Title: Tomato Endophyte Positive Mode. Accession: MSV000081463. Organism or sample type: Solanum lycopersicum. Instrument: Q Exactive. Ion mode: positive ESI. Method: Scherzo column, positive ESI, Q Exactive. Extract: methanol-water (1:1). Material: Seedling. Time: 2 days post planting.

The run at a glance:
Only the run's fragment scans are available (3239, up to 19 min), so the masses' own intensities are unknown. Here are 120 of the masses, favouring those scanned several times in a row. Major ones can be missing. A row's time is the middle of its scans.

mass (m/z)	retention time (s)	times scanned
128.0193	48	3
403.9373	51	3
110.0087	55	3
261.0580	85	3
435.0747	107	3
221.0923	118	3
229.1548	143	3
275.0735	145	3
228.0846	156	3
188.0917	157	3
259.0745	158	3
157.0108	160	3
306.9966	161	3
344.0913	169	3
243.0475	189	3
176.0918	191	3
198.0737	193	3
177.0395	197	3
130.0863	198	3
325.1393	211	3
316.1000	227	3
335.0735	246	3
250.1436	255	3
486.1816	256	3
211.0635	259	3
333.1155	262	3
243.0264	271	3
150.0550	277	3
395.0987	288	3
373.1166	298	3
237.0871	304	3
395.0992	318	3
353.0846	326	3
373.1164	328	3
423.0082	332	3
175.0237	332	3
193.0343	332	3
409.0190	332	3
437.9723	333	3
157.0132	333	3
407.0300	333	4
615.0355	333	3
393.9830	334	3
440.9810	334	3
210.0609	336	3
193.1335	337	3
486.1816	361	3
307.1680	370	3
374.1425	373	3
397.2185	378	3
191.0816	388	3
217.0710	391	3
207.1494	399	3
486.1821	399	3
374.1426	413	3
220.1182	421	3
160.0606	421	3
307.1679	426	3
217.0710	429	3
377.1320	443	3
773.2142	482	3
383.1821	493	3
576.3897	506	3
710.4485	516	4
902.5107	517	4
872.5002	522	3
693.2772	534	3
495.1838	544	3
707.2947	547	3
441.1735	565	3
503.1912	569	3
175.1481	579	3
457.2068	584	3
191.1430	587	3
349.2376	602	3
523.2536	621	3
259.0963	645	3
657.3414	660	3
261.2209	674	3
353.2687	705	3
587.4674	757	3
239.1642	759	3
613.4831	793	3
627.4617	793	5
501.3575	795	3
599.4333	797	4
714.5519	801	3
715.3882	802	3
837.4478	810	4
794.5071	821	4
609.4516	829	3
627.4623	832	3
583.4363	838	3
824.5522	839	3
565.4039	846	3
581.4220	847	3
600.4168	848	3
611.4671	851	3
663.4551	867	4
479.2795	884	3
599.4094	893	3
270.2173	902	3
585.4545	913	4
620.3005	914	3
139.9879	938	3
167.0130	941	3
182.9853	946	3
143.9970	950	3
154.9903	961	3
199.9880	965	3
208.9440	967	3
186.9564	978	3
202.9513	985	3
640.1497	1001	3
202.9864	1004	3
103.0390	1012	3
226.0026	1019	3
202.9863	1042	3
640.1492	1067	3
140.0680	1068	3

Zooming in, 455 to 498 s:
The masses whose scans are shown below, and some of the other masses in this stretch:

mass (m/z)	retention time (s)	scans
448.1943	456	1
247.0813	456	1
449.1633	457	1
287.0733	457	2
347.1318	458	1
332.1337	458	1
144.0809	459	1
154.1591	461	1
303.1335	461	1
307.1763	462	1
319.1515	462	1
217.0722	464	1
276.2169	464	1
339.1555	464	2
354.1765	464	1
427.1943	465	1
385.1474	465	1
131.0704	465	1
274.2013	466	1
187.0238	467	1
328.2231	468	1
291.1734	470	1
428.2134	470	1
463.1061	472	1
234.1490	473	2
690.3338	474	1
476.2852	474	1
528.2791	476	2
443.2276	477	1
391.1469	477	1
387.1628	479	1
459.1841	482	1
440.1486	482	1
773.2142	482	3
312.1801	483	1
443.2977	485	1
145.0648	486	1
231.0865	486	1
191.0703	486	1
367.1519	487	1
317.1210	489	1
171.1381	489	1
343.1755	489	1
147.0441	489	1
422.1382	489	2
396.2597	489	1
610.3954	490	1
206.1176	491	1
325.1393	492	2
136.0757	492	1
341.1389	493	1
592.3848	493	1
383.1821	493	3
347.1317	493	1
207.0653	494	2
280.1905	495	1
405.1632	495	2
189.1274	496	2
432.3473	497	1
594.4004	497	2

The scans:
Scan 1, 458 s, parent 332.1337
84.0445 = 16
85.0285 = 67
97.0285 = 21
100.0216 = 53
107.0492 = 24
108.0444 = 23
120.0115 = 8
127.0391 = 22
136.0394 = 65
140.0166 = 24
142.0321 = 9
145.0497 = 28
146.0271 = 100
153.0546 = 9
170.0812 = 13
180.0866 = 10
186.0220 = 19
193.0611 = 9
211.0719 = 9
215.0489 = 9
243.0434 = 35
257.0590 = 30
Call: Ion formula probably C14H22NO8+. Estimated probability 0.57.
Peak formulas, by exact mass: 85.0285 = C4H5O2+; 97.0285 = C5H5O2+; 107.0492 = C7H7O+; 127.0391 = C6H7O3+; 145.0497 = C6H9O4+ (loss of C8H13NO4); 153.0546 = C8H9O3+ (loss of C6H13NO5); 170.0812 = C8H12NO3+ (loss of C6H10O5); 180.0866 = C6H14NO5+ (loss of C8H8O3)

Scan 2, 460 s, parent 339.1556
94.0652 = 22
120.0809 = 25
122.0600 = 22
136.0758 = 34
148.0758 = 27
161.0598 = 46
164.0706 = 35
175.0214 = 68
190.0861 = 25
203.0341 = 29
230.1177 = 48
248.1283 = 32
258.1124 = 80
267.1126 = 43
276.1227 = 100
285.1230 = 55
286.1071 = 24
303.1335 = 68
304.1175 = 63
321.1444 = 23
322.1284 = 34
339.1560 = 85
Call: Ion C16H23N2O6+, likely [M+H]+ of C16H22N2O6; structure open. This scan alone may not settle the call. Estimated probability 0.77.
Peak formulas, by exact mass: 94.0652 = C6H8N+; 120.0809 = C8H10N+; 122.0600 = C7H8NO+; 136.0758 = C8H10NO+; 148.0758 = C9H10NO+ (loss of C7H13NO5); 161.0598 = C10H9O2+ (loss of C6H14N2O4); 164.0706 = C9H10NO2+ (loss of C7H13NO4); 190.0861 = C11H12NO2+ (loss of C5H11NO4); 230.1177 = C14H16NO2+ (loss of C2H7NO4); 248.1283 = C14H18NO3+ (loss of C2H5NO3); 258.1124 = C15H16NO3+; 267.1126 = C16H15N2O2+; 276.1227 = C15H18NO4+ (loss of CH5NO2); 285.1230 = C16H17N2O3+ (loss of 3 H2O); 286.1071 = C16H16NO4+ (loss of 2 H2O + NH3); 303.1335 = C16H19N2O4+ (loss of 2 H2O); 304.1175 = C16H18NO5+ (loss of H2O + NH3); 321.1444 = C16H21N2O5+ (loss of H2O); 322.1284 = C16H20NO6+ (loss of NH3); 339.1560 = C16H23N2O6+ (precursor)

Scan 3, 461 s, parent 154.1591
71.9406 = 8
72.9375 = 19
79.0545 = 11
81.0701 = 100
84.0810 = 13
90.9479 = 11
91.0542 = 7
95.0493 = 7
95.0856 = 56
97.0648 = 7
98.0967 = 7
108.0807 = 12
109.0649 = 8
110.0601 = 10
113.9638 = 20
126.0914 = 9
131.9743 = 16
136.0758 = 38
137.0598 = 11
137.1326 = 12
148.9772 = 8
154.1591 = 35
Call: Ion formula probably C10H20N+. This spectrum alone may not be enough to confirm it. Estimated probability 0.84.
Peak formulas, by exact mass: 79.0545 = C6H7+; 81.0701 = C6H9+ (loss of C4H11N); 84.0810 = C5H10N+ (loss of C5H10); 95.0856 = C7H11+ (loss of C3H9N); 98.0967 = C6H12N+ (loss of C4H8); 137.1326 = C10H17+ (loss of NH3); 154.1591 = C10H20N+ (precursor)

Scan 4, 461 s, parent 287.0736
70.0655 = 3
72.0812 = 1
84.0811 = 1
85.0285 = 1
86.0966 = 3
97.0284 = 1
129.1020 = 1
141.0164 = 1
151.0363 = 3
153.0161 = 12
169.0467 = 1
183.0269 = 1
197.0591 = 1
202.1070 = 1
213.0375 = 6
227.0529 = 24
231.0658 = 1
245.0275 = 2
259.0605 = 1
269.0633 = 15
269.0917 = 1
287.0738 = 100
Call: Precursor loses H2O to 269.0633, C2H4O2 to 227.0529. Fragments with one fitting formula: 86.0966 C5H12N+, 84.0811 C5H10N+, 70.0655 C4H8N+.

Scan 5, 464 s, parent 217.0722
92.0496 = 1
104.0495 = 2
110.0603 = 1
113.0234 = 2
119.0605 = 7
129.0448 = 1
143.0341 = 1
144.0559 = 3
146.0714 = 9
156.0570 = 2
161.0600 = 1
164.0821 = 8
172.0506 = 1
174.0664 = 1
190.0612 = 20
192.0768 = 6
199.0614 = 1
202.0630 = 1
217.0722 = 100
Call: Ion C10H9N4O2+, likely [M+H]+ of C10H8N4O2; structure open. Estimated probability 0.96. Likely class: Pteridines and derivatives.
Peak formulas, by exact mass: 104.0495 = C7H6N+ (loss of C3H3N3O2); 119.0605 = C7H7N2+ (loss of C3H2N2O2); 144.0559 = C8H6N3+ (loss of C2H3NO2); 146.0714 = C8H8N3+ (loss of C2HNO2); 172.0506 = C9H6N3O+ (loss of CH3NO); 174.0664 = C9H8N3O+ (loss of HNCO); 190.0612 = C9H8N3O2+ (loss of HCN); 199.0614 = C10H7N4O+ (loss of H2O); 217.0722 = C10H9N4O2+ (precursor)

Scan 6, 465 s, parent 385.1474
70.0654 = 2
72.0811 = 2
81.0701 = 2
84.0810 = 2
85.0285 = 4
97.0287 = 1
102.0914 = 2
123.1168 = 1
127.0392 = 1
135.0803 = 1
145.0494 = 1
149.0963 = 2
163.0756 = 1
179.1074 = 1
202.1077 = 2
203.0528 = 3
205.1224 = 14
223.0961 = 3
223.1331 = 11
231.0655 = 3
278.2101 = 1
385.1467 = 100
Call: Fragments with one fitting formula: 149.0963 C10H13O+, 135.0803 C9H11O+, 127.0392 C6H7O3+, 123.1168 C9H15+, 102.0914 C5H12NO+, 97.0287 C5H5O2+, 85.0285 C4H5O2+, 84.0810 C5H10N+, 81.0701 C6H9+, 72.0811 C4H10N+, 70.0654 C4H8N+.

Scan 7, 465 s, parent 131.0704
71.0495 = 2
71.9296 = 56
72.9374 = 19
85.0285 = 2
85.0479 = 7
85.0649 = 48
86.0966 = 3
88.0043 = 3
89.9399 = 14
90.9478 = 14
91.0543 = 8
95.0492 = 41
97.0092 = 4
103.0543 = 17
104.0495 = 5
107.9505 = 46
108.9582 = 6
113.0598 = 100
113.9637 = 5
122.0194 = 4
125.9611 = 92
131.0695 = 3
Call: Ion C6H11O3+, likely [M+H]+ of C6H10O3; structure open. Much of the strong signal is not assigned to this ion.

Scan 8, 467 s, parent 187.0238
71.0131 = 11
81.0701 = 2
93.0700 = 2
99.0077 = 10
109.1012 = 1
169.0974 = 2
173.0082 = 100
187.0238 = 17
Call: Ion C7H7O6+, likely [M+H]+ of C7H6O6; structure open. Estimated probability 0.93.
Peak formulas, by exact mass: 71.0131 = C3H3O2+ (loss of C4H4O4); 99.0077 = C4H3O3+ (loss of C3H4O3); 173.0082 = C6H5O6+ (loss of CH2); 187.0238 = C7H7O6+ (precursor)
Chance of each structure for C7H6O6 [M+H]+: COC(=O)c1occ(O)c(=O)c1O (in silico) (4%); COC(=O)c1cc(O)c(O)c(=O)o1 (in silico) (4%); COC(=O)c1oc(C(=O)O)cc1O (in silico) (3%); not listed (89%)

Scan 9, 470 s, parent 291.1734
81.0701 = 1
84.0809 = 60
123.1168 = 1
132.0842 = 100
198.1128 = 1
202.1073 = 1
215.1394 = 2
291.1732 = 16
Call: Ion C13H27N2O3S+, likely [M+H]+ of C13H26N2O3S; structure open. Estimated probability 1.00.
Peak formulas, by exact mass: 84.0809 = C5H10N+; 132.0842 = C6H14NS+ (loss of C7H13NO3); 291.1732 = C13H27N2O3S+ (precursor)

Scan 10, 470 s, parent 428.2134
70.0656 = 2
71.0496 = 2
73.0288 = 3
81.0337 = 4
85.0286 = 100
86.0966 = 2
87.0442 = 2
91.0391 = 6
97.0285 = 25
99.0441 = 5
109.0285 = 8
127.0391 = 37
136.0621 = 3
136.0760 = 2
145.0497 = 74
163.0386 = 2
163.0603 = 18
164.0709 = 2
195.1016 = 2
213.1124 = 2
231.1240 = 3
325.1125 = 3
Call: Ion C17H34NO11+, likely [M+NH4]+ of C17H30O11; structure open. Estimated probability 0.98.
Peak formulas, by exact mass: 81.0337 = C5H5O+; 85.0286 = C4H5O2+; 91.0391 = C3H7O3+; 97.0285 = C5H5O2+; 99.0441 = C5H7O2+; 109.0285 = C6H5O2+; 127.0391 = C6H7O3+; 145.0497 = C6H9O4+; 163.0603 = C6H11O5+
Chance of each structure for C17H30O11 [M+NH4]+: CC(C)=CCOC1OC(COC2OC(CO)C(O)C(O)C2O)C(O)C(O)C1O (35%); Lentztrehalose B, CC(C)=CCOC1C(CO)OC(OC2OC(CO)C(O)C(O)C2O)C(O)C1O (3%); not listed (62%)

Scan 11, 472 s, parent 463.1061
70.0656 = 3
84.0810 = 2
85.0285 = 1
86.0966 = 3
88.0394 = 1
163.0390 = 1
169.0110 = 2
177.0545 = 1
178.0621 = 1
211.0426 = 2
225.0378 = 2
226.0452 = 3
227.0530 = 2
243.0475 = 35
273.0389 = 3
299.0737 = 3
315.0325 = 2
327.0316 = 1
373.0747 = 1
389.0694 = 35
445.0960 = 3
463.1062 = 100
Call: Ion formula probably C16H24NaO14+. Estimated probability 0.81.
Peak formulas, by exact mass: 169.0110 = C5H6NaO5+; 225.0378 = C8H10NaO6+; 227.0530 = C8H12NaO6+; 243.0475 = C8H12NaO7+; 273.0389 = C14H9O6+; 299.0737 = C11H16NaO8+ (loss of C5H8O6); 315.0325 = C10H12NaO10+ (loss of C6H12O4); 389.0694 = C13H18NaO12+ (loss of C3H6O2); 445.0960 = C16H22NaO13+ (loss of H2O); 463.1062 = C16H24NaO14+ (precursor)

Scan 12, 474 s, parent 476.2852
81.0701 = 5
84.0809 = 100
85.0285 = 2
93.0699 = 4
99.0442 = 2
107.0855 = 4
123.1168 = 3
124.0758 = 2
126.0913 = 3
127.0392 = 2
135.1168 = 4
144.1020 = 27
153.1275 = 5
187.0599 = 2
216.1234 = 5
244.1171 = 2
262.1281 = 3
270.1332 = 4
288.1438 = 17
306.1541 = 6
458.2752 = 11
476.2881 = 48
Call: Ion formula probably C23H42NO9+. Estimated probability 0.81.
Peak formulas, by exact mass: 81.0701 = C6H9+; 84.0809 = C5H10N+; 93.0699 = C7H9+; 144.1020 = C7H14NO2+; 153.1275 = C10H17O+; 216.1234 = C10H18NO4+; 270.1332 = C13H20NO5+; 288.1438 = C13H22NO6+ (loss of C10H20O3); 306.1541 = C13H24NO7+ (loss of C10H18O2); 458.2752 = C23H40NO8+ (loss of H2O); 476.2881 = C23H42NO9+ (precursor)

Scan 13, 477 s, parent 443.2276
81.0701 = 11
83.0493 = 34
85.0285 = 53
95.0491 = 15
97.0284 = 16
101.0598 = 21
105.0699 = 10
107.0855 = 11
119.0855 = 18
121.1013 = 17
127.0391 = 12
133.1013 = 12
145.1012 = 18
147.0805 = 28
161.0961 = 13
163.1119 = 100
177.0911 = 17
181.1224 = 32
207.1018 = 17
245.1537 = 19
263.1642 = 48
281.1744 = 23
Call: The ion is C22H35O9+. Estimated probability 0.98.
Peak formulas, by exact mass: 81.0701 = C6H9+; 83.0493 = C5H7O+; 85.0285 = C4H5O2+; 95.0491 = C6H7O+; 97.0284 = C5H5O2+; 101.0598 = C5H9O2+; 105.0699 = C8H9+; 107.0855 = C8H11+; 119.0855 = C9H11+; 121.1013 = C9H13+; 127.0391 = C6H7O3+; 133.1013 = C10H13+; 145.1012 = C11H13+; 147.0805 = C10H11O+; 161.0961 = C11H13O+; 163.1119 = C11H15O+; 177.0911 = C11H13O2+; 181.1224 = C11H17O2+; 207.1018 = C12H15O3+; 245.1537 = C16H21O2+ (loss of C6H14O7); 263.1642 = C16H23O3+ (loss of C6H12O6); 281.1744 = C16H25O4+ (loss of C6H10O5)

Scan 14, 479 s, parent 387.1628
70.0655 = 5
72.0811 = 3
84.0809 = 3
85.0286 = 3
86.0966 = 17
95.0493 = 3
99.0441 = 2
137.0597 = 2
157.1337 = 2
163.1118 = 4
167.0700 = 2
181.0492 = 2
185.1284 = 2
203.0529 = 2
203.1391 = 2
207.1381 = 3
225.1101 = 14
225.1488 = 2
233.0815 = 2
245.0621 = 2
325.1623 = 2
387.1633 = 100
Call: Precursor loses C6H10O5 to 225.1101. Fragments with one fitting formula: 163.1118 C11H15O+, 157.1337 C8H17N2O+, 99.0441 C5H7O2+, 95.0493 C6H7O+, 86.0966 C5H12N+, 85.0286 C4H5O2+, 84.0809 C5H10N+, 72.0811 C4H10N+, 70.0655 C4H8N+. Often a marker: 86.0966 (leucine or isoleucine immonium), 84.0809 (lysine or pipecolate immonium), 70.0655 (proline immonium); isomers are possible. Candidate ion formulas, none certain: C14H23N6O7+, score 0.36.

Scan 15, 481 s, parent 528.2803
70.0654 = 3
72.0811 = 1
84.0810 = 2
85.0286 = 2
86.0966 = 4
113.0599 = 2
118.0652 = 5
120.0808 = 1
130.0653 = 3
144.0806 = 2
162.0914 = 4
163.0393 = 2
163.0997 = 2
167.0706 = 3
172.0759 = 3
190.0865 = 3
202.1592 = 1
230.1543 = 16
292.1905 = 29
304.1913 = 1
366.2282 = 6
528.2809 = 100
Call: Ion formula probably C26H42NO10+. Estimated probability 0.77.
Peak formulas, by exact mass: 70.0654 = C4H8N+; 72.0811 = C4H10N+; 84.0810 = C5H10N+; 85.0286 = C4H5O2+; 86.0966 = C5H12N+; 113.0599 = C6H9O2+; 118.0652 = C8H8N+; 130.0653 = C9H8N+; 144.0806 = C10H10N+; 162.0914 = C10H12NO+; 163.0393 = C9H7O3+; 167.0706 = C9H11O3+; 172.0759 = C11H10NO+; 190.0865 = C11H12NO2+; 202.1592 = C14H20N+; 230.1543 = C15H20NO+; 292.1905 = C17H26NO3+; 366.2282 = C20H32NO5+ (loss of C6H10O5); 528.2809 = C26H42NO10+ (precursor)

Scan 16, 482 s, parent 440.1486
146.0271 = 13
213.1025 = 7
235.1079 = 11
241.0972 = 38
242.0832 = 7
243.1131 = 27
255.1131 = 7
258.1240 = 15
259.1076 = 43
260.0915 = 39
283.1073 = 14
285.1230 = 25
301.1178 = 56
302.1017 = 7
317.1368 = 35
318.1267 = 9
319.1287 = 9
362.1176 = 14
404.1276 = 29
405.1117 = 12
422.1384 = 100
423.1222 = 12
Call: Ion C19H26N3O7S+, likely [M+H]+ of C19H25N3O7S; structure open. Estimated probability 0.81.
Peak formulas, by exact mass: 146.0271 = C5H8NO2S+; 213.1025 = C13H13N2O+; 235.1079 = C12H15N2O3+; 241.0972 = C14H13N2O2+ (loss of C5H13NO5S); 243.1131 = C14H15N2O2+ (loss of C5H11NO5S); 255.1131 = C15H15N2O2+ (loss of C4H11NO5S); 258.1240 = C14H16N3O2+ (loss of C5H10O5S); 259.1076 = C14H15N2O3+ (loss of C5H11NO4S); 283.1073 = C16H15N2O3+; 285.1230 = C16H17N2O3+ (loss of C3H9NO4S); 301.1178 = C16H17N2O4+ (loss of C3H9NO3S); 317.1368 = C16H19N3O4+•; 318.1267 = C16H20N3O2S+ (loss of C3H6O5); 319.1287 = C16H19N2O5+ (loss of C3H7NO2S); 362.1176 = C17H20N3O4S+ (loss of C2H6O3); 404.1276 = C19H22N3O5S+ (loss of 2 H2O); 405.1117 = C19H21N2O6S+ (loss of H2O + NH3); 422.1384 = C19H24N3O6S+ (loss of H2O); 423.1222 = C19H23N2O7S+ (loss of NH3)

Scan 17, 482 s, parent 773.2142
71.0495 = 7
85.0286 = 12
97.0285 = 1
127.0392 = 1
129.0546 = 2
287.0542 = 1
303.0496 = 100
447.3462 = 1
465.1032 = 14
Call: Ion C33H41O21+, likely [M+H]+ of C33H40O21; structure open. Estimated probability 1.00.
Peak formulas, by exact mass: 71.0495 = C4H7O+; 85.0286 = C4H5O2+; 303.0496 = C15H11O7+; 465.1032 = C21H21O12+
Chance of each structure for C33H40O21 [M+H]+: CC1OC(OC2C(Oc3c(-c4ccc(O)c(O)c4)oc4cc(OC5OC(CO)C(O)C(O)C5O)cc(O)c4c3=O)OC(CO)C(O)C2O)C(O)C(O)C1O (8%); CC1OC(OCC2OC(Oc3c(-c4ccc(O)cc4)oc4cc(O)c(OC5OC(CO)C(O)C(O)C5O)c(O)c4c3=O)C(O)C(O)C2O)C(O)C(O)C1O (4%); CC1OC(OCC2OC(Oc3cc(O)c4c(=O)c(OC5OC(CO)C(O)C(O)C5O)c(-c5ccc(O)c(O)c5)oc4c3)C(O)C(O)C2O)C(O)C(O)C1O (3%); not listed (85%)

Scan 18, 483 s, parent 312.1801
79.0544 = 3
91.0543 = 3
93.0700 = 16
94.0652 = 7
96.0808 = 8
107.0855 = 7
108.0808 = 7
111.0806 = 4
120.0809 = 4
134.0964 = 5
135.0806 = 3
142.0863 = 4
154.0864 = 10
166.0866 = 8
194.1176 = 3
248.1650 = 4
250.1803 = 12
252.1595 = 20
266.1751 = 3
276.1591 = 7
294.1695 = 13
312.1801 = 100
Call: The ion is C16H26NO5+. Estimated probability 0.91.
Peak formulas, by exact mass: 79.0544 = C6H7+; 91.0543 = C7H7+; 93.0700 = C7H9+; 94.0652 = C6H8N+; 96.0808 = C6H10N+; 107.0855 = C8H11+; 108.0808 = C7H10N+; 111.0806 = C7H11O+; 120.0809 = C8H10N+ (loss of C8H16O5); 134.0964 = C9H12N+ (loss of C7H14O5); 135.0806 = C9H11O+ (loss of C7H15NO4); 142.0863 = C7H12NO2+ (loss of C9H14O3); 154.0864 = C8H12NO2+ (loss of C8H14O3); 166.0866 = C9H12NO2+ (loss of C7H14O3); 194.1176 = C11H16NO2+ (loss of C5H10O3); 248.1650 = C15H22NO2+ (loss of CH2O2 + H2O); 250.1803 = C15H24NO2+ (loss of CH2O3); 252.1595 = C14H22NO3+ (loss of C2H4O2); 266.1751 = C15H24NO3+ (loss of CH2O2); 276.1591 = C16H22NO3+ (loss of 2 H2O); 294.1695 = C16H24NO4+ (loss of H2O); 312.1801 = C16H26NO5+ (precursor)

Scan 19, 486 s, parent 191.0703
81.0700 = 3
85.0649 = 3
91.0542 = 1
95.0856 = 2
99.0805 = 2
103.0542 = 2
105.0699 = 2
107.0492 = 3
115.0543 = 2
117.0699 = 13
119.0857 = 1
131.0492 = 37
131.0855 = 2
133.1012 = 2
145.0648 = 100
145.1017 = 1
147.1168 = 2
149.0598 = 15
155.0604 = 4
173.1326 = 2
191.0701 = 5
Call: The ion is C11H11O3+. Estimated probability 1.00.
Peak formulas, by exact mass: 117.0699 = C9H9+ (loss of C2H2O3); 131.0492 = C9H7O+ (loss of C2H4O2); 145.0648 = C10H9O+ (loss of CH2O2); 149.0598 = C9H9O2+ (loss of C2H2O); 191.0701 = C11H11O3+ (precursor)

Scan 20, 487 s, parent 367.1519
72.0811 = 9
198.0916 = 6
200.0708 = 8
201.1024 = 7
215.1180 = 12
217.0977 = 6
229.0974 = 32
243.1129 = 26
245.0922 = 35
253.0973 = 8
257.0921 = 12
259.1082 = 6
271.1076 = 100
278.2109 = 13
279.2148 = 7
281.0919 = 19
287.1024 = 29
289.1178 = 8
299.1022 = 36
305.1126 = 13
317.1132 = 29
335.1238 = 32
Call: Ion C17H23N2O7+, likely [M+H]+ of C17H22N2O7; structure open. Estimated probability 0.97.
Peak formulas, by exact mass: 72.0811 = C4H10N+; 198.0916 = C13H12NO+ (loss of C4H11NO6); 200.0708 = C12H10NO2+ (loss of C5H13NO5); 201.1024 = C12H13N2O+ (loss of C5H10O6); 215.1180 = C13H15N2O+ (loss of C4H8O6); 217.0977 = C12H13N2O2+ (loss of C5H10O5); 229.0974 = C13H13N2O2+ (loss of C4H10O5); 243.1129 = C14H15N2O2+ (loss of C3H8O5); 245.0922 = C13H13N2O3+ (loss of C4H10O4); 253.0973 = C15H13N2O2+; 257.0921 = C14H13N2O3+; 259.1082 = C14H15N2O3+ (loss of C3H8O4); 271.1076 = C15H15N2O3+; 281.0919 = C16H13N2O3+; 287.1024 = C15H15N2O4+; 289.1178 = C15H17N2O4+ (loss of C2H6O3); 299.1022 = C16H15N2O4+; 305.1126 = C15H17N2O5+ (loss of C2H6O2); 317.1132 = C16H17N2O5+; 335.1238 = C16H19N2O6+ (loss of CH4O)

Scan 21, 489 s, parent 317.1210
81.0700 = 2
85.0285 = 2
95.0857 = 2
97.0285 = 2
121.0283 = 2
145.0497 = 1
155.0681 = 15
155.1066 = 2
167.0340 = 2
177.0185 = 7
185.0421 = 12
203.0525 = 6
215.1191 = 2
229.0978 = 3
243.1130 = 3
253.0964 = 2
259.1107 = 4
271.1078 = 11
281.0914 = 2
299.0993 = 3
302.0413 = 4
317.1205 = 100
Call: Ion C12H22NaO8+, likely [M+Na]+ of C12H22O8; structure open. Estimated probability 0.99.
Peak formulas, by exact mass: 81.0700 = C6H9+; 85.0285 = C4H5O2+; 95.0857 = C7H11+; 97.0285 = C5H5O2+; 121.0283 = C7H5O2+; 145.0497 = C6H9O4+ (loss of C6H13NaO4); 155.0681 = C6H12NaO3+ (loss of C6H10O5); 155.1066 = C9H15O2+ (loss of C3H7NaO6); 167.0340 = C8H7O4+; 185.0421 = C6H10NaO5+ (loss of C6H12O3); 203.0525 = C6H12NaO6+ (loss of C6H10O2); 317.1205 = C12H22NaO8+ (precursor)

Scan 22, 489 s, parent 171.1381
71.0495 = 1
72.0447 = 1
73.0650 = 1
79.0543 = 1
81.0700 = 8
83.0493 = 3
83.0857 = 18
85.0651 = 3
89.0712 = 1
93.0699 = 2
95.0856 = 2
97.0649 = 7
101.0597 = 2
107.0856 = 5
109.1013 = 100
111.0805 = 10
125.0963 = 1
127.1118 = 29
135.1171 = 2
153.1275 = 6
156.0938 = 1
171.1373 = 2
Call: The ion is C10H19O2+. Estimated probability 1.00.
Peak formulas, by exact mass: 81.0700 = C6H9+ (loss of C4H10O2); 83.0857 = C6H11+ (loss of C4H8O2); 97.0649 = C6H9O+ (loss of C4H10O); 107.0856 = C8H11+; 109.1013 = C8H13+ (loss of C2H6O2); 111.0805 = C7H11O+ (loss of C3H8O); 127.1118 = C8H15O+ (loss of C2H4O); 153.1275 = C10H17O+ (loss of H2O); 171.1373 = C10H19O2+ (precursor)

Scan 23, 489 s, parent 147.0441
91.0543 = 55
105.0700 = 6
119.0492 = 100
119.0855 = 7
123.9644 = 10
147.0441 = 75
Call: The ion is C9H7O2+. May be an in-source fragment. Estimated probability 1.00.
Peak formulas, by exact mass: 91.0543 = C7H7+ (loss of C2O2); 119.0492 = C8H7O+ (loss of CO); 147.0441 = C9H7O2+ (precursor)

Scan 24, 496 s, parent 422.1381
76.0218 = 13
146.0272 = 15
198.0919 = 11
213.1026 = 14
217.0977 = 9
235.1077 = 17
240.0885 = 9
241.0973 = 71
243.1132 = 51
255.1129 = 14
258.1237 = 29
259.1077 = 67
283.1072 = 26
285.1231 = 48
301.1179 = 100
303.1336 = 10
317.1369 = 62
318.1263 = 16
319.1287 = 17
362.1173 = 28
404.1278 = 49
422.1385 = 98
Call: The ion is C19H24N3O6S+. Estimated probability 0.93.
Peak formulas, by exact mass: 76.0218 = C2H6NS+; 146.0272 = C5H8NO2S+; 198.0919 = C13H12NO+; 213.1026 = C13H13N2O+; 217.0977 = C12H13N2O2+; 235.1077 = C12H15N2O3+ (loss of C7H9NO3S); 241.0973 = C14H13N2O2+ (loss of C5H11NO4S); 243.1132 = C14H15N2O2+ (loss of C5H9NO4S); 255.1129 = C15H15N2O2+ (loss of C4H9NO4S); 258.1237 = C14H16N3O2+ (loss of C5H8O4S); 259.1077 = C14H15N2O3+ (loss of C5H9NO3S); 283.1072 = C16H15N2O3+ (loss of C3H9NO3S); 285.1231 = C16H17N2O3+ (loss of C3H7NO3S); 301.1179 = C16H17N2O4+ (loss of C3H7NO2S); 303.1336 = C16H19N2O4+ (loss of C3H5NO2S); 317.1369 = C16H19N3O4+•; 318.1263 = C16H20N3O2S+ (loss of C3H4O4); 319.1287 = C16H19N2O5+ (loss of C3H5NOS); 362.1173 = C17H20N3O4S+ (loss of C2H4O2); 404.1278 = C19H22N3O5S+ (loss of H2O); 422.1385 = C19H24N3O6S+ (precursor)

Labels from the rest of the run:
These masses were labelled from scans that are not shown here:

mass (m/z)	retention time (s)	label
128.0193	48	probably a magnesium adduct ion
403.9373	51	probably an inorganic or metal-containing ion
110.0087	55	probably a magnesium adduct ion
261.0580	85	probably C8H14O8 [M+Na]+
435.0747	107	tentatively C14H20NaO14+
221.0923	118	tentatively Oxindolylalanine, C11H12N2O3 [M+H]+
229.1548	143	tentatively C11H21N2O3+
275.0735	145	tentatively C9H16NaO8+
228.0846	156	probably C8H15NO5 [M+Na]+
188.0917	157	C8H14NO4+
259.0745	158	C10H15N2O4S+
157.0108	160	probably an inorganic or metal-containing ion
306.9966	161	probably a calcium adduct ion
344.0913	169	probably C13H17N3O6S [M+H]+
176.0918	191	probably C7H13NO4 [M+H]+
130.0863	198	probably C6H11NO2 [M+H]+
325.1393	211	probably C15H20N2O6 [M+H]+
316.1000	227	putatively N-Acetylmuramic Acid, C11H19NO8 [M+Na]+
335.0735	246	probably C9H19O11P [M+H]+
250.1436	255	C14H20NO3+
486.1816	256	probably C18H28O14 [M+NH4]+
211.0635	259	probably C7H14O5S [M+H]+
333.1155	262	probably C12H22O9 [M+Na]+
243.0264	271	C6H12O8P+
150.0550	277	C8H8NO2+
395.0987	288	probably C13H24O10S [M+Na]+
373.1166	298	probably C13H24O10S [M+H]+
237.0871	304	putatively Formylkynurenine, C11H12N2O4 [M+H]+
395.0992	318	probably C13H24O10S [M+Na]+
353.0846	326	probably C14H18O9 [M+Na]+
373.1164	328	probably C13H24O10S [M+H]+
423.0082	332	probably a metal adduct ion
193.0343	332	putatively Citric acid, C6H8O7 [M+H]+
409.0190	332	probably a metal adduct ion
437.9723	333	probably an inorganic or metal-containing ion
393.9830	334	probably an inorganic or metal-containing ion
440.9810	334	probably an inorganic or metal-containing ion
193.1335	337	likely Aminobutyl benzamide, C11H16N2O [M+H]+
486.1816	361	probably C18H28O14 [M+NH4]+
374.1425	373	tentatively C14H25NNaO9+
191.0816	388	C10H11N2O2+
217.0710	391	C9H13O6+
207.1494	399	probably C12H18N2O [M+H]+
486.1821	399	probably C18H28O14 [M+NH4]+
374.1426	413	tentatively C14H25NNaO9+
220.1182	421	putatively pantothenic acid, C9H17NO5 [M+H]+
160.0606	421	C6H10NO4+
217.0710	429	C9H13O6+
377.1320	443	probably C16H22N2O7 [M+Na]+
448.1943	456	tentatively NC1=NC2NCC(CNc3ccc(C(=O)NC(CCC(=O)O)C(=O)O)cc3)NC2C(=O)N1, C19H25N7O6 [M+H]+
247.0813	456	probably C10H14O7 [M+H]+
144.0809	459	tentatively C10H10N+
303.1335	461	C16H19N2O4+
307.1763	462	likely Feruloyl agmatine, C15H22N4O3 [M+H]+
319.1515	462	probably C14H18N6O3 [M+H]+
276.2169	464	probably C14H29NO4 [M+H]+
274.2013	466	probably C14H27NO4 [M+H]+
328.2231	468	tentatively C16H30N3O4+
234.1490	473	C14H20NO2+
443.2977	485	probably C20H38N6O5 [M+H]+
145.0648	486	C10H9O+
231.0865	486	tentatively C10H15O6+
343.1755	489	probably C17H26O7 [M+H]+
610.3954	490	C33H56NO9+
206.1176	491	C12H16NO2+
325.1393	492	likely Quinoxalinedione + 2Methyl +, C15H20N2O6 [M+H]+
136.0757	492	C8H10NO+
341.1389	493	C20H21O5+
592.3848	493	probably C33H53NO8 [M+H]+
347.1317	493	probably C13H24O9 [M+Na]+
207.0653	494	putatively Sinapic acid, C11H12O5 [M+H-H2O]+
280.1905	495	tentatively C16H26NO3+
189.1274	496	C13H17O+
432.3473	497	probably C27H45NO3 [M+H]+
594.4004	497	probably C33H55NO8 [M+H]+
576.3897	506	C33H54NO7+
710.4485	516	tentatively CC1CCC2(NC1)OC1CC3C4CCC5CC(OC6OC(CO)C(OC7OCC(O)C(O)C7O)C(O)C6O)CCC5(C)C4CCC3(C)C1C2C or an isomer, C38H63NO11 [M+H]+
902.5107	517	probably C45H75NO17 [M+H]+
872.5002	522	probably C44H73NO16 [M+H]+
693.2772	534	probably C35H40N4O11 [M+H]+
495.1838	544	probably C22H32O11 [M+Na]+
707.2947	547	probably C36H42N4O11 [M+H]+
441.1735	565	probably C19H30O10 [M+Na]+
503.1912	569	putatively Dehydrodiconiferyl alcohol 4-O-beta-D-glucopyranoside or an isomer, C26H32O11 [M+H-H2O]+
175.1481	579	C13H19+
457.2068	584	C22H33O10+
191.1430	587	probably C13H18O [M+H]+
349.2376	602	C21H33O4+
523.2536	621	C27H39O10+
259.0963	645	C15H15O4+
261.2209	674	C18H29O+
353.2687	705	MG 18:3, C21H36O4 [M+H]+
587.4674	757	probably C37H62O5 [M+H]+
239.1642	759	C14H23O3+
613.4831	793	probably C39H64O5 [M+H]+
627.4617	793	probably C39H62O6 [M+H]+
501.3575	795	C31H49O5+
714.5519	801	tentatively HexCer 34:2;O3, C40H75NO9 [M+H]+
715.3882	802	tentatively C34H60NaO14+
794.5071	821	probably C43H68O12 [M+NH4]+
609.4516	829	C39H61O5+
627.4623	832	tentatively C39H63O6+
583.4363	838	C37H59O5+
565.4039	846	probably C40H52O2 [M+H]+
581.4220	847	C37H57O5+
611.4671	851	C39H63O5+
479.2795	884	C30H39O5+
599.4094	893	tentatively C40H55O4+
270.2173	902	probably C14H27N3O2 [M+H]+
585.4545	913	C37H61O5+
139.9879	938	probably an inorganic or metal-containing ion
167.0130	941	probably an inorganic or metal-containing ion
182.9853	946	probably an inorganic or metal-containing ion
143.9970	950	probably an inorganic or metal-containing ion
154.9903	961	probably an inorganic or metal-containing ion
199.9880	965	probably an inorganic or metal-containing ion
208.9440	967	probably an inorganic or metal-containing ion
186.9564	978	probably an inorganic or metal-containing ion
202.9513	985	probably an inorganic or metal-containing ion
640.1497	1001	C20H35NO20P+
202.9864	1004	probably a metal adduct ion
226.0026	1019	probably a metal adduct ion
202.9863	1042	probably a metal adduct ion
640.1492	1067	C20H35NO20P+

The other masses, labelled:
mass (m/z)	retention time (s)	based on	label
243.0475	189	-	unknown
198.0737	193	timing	probably [M+Na]+ of the molecule that gives 176.0918 (C7H13NO4)
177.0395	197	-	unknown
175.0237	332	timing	probably [M+H-H2O]+ of the molecule that gives 193.0343 (putatively Citric acid)
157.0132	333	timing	probably [M+H-2H2O]+ of the molecule that gives 193.0343 (putatively Citric acid)
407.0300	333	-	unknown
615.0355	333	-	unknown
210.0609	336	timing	probably [M+NH4]+ of the molecule that gives 193.0343 (putatively Citric acid)
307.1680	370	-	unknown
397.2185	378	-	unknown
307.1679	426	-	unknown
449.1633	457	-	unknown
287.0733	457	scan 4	unknown
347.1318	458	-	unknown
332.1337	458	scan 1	tentatively C14H22NO8+
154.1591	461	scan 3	tentatively C10H20N+
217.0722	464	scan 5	probably C10H8N4O2 [M+H]+
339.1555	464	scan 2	probably C16H22N2O6 [M+H]+
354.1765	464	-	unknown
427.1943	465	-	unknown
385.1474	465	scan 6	unknown
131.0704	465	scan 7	probably C6H10O3 [M+H]+ (the spectrum may be mixed)
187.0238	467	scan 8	probably C7H6O6 [M+H]+
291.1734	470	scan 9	probably C13H26N2O3S [M+H]+
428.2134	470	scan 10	probably C17H30O11 [M+NH4]+
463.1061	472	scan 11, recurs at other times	tentatively C16H24NaO14+ (perhaps background, or a peak's tail)
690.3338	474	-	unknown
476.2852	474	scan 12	tentatively C23H42NO9+
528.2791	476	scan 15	tentatively C26H42NO10+
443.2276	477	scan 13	C22H35O9+
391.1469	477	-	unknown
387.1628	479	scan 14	unknown
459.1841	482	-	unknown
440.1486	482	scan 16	probably C19H25N3O7S [M+H]+
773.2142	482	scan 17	probably C33H40O21 [M+H]+
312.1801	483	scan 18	C16H26NO5+
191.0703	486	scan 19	C11H11O3+
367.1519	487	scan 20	probably C17H22N2O7 [M+H]+
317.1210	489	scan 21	probably C12H22O8 [M+Na]+
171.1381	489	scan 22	C10H19O2+
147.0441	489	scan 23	C9H7O2+
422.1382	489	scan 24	C19H24N3O6S+
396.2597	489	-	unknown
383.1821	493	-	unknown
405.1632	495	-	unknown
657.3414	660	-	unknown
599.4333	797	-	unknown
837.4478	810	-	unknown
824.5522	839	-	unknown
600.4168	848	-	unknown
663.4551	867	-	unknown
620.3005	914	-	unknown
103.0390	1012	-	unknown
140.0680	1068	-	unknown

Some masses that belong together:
- At 191 s, 2 masses probably come from one molecule, C7H13NO4: 176.0918 [M+H]+ and 198.0737 [M+Na]+.
- At 332 s, 4 masses probably come from one molecule, putatively Citric acid (C6H8O7): 193.0343 [M+H]+, 210.0609 [M+NH4]+, 175.0237 [M+H-H2O]+ and 157.0132 [M+H-2H2O]+.